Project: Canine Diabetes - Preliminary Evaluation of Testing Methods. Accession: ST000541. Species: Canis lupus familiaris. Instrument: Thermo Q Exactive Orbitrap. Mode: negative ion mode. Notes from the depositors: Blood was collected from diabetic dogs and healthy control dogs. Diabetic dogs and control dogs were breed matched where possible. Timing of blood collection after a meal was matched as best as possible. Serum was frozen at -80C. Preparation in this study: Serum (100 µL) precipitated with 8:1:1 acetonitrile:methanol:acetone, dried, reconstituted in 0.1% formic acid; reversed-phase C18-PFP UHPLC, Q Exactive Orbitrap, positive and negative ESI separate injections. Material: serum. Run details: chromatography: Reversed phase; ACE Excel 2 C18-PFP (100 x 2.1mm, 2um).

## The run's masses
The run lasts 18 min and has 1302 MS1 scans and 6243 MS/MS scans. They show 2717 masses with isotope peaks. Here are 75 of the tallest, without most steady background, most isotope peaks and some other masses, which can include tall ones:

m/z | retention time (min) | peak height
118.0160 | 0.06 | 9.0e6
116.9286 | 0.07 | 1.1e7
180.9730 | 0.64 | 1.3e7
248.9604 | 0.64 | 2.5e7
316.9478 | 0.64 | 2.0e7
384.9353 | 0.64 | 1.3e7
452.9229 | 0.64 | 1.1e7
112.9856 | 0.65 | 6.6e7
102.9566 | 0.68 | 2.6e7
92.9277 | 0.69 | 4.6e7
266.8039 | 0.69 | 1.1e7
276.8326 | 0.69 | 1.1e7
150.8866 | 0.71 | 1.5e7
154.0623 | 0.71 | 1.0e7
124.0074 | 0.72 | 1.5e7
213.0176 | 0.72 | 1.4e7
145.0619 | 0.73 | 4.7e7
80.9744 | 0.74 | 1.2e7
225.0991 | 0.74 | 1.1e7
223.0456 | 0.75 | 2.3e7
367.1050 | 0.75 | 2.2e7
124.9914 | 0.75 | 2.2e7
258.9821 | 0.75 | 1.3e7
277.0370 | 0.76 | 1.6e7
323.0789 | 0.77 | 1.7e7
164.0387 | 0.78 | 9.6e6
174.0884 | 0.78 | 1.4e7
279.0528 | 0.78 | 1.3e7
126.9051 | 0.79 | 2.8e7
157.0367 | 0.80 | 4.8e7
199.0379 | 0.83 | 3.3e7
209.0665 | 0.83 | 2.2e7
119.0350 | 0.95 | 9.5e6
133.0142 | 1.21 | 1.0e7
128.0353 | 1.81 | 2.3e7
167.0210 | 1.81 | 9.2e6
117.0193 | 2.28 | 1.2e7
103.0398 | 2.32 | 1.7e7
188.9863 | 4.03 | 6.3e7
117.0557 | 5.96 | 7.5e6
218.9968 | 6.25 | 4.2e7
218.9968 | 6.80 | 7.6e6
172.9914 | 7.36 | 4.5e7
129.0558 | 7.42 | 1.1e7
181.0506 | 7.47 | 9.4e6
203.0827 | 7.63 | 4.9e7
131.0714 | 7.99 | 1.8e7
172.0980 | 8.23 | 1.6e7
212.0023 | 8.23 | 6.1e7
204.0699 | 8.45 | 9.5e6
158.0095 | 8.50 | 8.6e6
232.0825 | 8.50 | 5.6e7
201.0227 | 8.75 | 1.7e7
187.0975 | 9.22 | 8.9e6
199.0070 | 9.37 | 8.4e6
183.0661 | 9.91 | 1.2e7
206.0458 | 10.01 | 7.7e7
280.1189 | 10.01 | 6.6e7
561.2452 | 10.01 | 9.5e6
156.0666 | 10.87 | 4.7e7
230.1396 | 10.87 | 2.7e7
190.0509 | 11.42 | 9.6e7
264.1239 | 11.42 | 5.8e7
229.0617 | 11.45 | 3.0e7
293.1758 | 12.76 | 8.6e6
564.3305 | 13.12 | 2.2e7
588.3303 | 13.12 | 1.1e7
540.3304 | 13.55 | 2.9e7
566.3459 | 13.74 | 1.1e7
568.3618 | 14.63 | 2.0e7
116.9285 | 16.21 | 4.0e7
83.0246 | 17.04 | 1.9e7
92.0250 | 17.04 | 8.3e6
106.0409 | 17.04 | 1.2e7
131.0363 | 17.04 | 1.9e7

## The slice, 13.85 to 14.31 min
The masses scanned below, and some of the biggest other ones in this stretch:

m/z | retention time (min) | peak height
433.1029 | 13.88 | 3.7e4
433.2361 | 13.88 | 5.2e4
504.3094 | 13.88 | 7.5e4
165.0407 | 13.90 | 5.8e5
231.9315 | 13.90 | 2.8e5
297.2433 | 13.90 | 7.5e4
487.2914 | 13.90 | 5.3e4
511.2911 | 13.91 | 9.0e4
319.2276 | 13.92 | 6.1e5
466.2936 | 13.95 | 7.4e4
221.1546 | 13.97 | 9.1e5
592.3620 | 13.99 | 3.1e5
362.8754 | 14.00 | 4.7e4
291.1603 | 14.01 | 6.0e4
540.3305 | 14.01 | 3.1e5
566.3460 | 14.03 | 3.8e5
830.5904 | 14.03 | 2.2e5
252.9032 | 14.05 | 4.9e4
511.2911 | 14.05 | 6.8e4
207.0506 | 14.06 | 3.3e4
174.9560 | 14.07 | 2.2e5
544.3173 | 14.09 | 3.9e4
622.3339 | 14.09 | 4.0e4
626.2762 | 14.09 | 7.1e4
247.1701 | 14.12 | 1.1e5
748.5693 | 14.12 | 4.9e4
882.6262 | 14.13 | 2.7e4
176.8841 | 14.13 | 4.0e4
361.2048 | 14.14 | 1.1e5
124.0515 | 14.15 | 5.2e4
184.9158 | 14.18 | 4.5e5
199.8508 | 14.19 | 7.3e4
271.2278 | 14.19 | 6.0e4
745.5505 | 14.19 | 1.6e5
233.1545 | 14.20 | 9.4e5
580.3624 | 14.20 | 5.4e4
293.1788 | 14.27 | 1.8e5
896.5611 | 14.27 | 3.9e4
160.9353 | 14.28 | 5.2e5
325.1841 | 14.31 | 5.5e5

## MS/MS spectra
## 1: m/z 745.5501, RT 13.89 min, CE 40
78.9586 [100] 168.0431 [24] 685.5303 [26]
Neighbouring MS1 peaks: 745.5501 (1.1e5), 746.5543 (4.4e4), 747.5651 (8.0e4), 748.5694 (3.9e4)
SM 34:2;O2, C39H77N2O6P, [M+HCOO]-; sphingomyelin by its class-specific fragments.
Peak formulas, by exact mass: m/z 78.9586 O3P-; m/z 168.0431 C4H11NO4P-; m/z 685.5303 C38H74N2O6P-

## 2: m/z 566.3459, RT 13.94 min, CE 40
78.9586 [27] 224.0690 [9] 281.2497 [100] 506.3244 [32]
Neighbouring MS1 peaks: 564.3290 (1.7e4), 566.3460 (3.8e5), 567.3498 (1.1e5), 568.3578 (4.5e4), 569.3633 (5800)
Level 3: LPC 18:1 | C26H52NO7P | [M+HCOO]-.
Peak formulas, by exact mass: m/z 78.9586 O3P-; m/z 224.0690 C7H15NO5P-; m/z 281.2497 C18H33O2-; m/z 506.3244 C25H49NO7P-

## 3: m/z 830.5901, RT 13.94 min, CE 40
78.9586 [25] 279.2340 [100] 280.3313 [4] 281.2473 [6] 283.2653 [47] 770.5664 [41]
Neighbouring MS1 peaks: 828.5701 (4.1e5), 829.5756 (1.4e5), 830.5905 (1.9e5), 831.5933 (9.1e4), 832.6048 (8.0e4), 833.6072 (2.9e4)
Ion C45H85NO10P-, likely [M+HCOO]- of C44H84NO8P; structure open. Confidence 0.98. Likely class: Glycerophospholipids.
Peak formulas, by exact mass: m/z 78.9586 O3P-; m/z 279.2340 C18H31O2-; m/z 283.2653 C18H35O2-

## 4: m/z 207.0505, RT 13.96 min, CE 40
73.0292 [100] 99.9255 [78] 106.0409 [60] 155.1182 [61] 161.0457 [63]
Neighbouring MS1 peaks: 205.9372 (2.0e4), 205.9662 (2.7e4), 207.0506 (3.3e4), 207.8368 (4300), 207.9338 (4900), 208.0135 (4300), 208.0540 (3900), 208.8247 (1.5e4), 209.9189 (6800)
Best ion formula, uncertain: C7H11O7-.

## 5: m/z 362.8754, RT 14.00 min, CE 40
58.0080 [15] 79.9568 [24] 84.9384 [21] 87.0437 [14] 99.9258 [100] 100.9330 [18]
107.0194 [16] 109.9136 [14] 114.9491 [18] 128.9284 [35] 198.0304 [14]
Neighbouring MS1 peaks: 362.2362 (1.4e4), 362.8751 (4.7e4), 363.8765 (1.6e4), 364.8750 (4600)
Reads as inorganic or metal-containing ion. Confidence 0.80.

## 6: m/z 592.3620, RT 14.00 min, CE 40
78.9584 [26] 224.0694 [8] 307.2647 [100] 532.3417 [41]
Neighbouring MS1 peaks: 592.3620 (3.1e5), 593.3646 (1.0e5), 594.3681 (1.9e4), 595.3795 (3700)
Lipid: LPC 20:2 (C28H54NO7P, [M+HCOO]-).
Peak formulas, by exact mass: m/z 78.9584 O3P-; m/z 224.0694 C7H15NO5P-; m/z 307.2647 C20H35O2-; m/z 532.3417 C27H51NO7P-

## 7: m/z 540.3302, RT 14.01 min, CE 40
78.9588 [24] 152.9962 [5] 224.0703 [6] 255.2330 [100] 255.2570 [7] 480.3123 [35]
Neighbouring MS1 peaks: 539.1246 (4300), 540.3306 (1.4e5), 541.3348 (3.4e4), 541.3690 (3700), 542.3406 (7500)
Lipid: LPC 16:0 (C24H50NO7P, [M+HCOO]-).
Peak formulas, by exact mass: m/z 78.9588 O3P-; m/z 152.9962 C3H6O5P-; m/z 224.0703 C7H15NO5P-; m/z 255.2330 C16H31O2-

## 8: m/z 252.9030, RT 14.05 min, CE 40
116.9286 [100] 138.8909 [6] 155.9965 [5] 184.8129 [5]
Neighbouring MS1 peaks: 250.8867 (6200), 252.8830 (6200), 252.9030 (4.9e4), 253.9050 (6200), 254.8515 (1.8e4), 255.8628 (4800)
Reads as inorganic or metal-containing ion. Confidence 0.65.

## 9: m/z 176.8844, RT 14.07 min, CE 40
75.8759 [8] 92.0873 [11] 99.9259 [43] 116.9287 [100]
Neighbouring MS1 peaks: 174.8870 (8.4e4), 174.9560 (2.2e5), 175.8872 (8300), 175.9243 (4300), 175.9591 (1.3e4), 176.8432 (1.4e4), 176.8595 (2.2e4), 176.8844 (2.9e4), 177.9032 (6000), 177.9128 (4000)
Reads as inorganic or metal-containing ion. Confidence 0.65. The spectrum may be mixed.

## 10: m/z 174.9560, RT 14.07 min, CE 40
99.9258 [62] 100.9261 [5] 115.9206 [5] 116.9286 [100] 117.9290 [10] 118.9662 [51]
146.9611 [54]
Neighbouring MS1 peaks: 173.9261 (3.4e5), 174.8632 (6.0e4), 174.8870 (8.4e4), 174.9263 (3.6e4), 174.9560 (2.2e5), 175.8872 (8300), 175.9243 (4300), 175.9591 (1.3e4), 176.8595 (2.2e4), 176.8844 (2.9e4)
Reads as inorganic or metal-containing ion. Confidence 0.80.

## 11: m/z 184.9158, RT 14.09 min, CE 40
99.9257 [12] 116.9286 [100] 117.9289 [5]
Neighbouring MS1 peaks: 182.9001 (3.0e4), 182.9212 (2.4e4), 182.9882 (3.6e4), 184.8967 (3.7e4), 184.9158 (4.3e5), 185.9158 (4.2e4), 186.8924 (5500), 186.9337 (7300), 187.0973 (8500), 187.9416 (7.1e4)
Reads as inorganic or metal-containing ion. Confidence 0.80.

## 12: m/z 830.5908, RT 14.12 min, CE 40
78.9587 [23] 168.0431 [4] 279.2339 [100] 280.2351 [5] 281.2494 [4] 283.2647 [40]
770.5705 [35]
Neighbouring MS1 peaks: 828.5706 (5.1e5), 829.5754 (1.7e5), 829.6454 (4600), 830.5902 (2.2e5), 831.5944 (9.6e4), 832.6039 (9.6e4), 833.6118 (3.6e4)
[M+HCOO]- of PC 18:0_18:2, C44H84NO8P (rule-based lipid annotation).
Peak formulas, by exact mass: m/z 78.9587 O3P-; m/z 168.0431 C4H11NO4P-; m/z 279.2339 C18H31O2-; m/z 281.2494 C18H33O2-; m/z 283.2647 C18H35O2-; m/z 770.5705 C43H81NO8P-

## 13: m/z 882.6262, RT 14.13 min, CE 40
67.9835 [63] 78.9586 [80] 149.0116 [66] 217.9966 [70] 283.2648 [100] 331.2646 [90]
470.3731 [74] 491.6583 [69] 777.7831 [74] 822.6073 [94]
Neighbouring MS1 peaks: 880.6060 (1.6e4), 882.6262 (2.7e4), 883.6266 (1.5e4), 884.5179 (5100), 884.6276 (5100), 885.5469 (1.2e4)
[M+HCOO]- of PC 18:0_22:4, C48H88NO8P (rule-based lipid annotation).
Peak formulas, by exact mass: m/z 78.9586 O3P-; m/z 283.2648 C18H35O2-; m/z 331.2646 C22H35O2-

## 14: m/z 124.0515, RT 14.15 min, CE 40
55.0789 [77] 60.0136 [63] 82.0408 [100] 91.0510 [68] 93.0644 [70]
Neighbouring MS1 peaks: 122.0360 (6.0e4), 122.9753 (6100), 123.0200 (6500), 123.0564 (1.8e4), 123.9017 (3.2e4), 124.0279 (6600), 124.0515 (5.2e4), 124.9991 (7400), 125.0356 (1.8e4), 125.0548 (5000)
Ion C5H6N3O-, likely [M-H]- of C5H7N3O; structure open.

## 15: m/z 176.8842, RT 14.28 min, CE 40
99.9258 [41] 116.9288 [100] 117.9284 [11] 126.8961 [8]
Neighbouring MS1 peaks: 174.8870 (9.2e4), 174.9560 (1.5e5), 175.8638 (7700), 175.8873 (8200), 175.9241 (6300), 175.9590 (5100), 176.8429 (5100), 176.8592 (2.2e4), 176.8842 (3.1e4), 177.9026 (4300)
Reads as inorganic or metal-containing ion. Confidence 0.80.

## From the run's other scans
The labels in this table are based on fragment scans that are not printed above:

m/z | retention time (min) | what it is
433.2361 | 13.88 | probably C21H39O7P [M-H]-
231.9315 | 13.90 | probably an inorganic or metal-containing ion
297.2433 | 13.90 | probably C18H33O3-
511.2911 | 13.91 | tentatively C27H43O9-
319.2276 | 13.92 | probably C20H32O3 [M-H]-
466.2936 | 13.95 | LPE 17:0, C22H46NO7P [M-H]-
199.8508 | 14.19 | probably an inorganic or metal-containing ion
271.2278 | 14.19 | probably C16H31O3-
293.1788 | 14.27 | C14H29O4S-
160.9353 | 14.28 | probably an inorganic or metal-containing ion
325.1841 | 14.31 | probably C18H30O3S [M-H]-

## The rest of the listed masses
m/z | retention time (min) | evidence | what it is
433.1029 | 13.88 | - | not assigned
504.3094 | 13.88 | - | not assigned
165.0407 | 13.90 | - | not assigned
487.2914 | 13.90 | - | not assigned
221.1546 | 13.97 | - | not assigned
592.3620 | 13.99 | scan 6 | LPC 20:2, C28H54NO7P [M+HCOO]-
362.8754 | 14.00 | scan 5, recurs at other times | probably an inorganic or metal-containing ion (perhaps background, or a peak's tail)
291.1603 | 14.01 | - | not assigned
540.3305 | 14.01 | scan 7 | LPC 16:0, C24H50NO7P [M+HCOO]-
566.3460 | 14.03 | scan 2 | LPC 18:1, C26H52NO7P [M+HCOO]-
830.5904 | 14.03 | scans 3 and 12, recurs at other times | PC 18:0_18:2, C44H84NO8P [M+HCOO]- (perhaps background, or a peak's tail)
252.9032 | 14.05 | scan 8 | probably an inorganic or metal-containing ion
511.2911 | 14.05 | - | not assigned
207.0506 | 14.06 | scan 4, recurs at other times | tentatively C7H11O7- (perhaps background, or a peak's tail)
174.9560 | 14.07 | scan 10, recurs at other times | probably an inorganic or metal-containing ion (perhaps background, or a peak's tail)
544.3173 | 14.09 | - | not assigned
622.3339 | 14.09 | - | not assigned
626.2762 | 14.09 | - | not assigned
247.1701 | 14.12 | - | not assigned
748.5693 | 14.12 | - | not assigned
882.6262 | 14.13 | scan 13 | PC 18:0_22:4, C48H88NO8P [M+HCOO]-
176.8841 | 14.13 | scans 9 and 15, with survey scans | probably an isotope peak of 174.8870
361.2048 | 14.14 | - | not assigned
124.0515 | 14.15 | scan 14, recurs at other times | probably C5H7N3O [M-H]- (perhaps background, or a peak's tail)
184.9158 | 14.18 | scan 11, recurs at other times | probably an inorganic or metal-containing ion (perhaps background, or a peak's tail)
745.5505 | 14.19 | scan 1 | SM 34:2;O2, C39H77N2O6P [M+HCOO]-
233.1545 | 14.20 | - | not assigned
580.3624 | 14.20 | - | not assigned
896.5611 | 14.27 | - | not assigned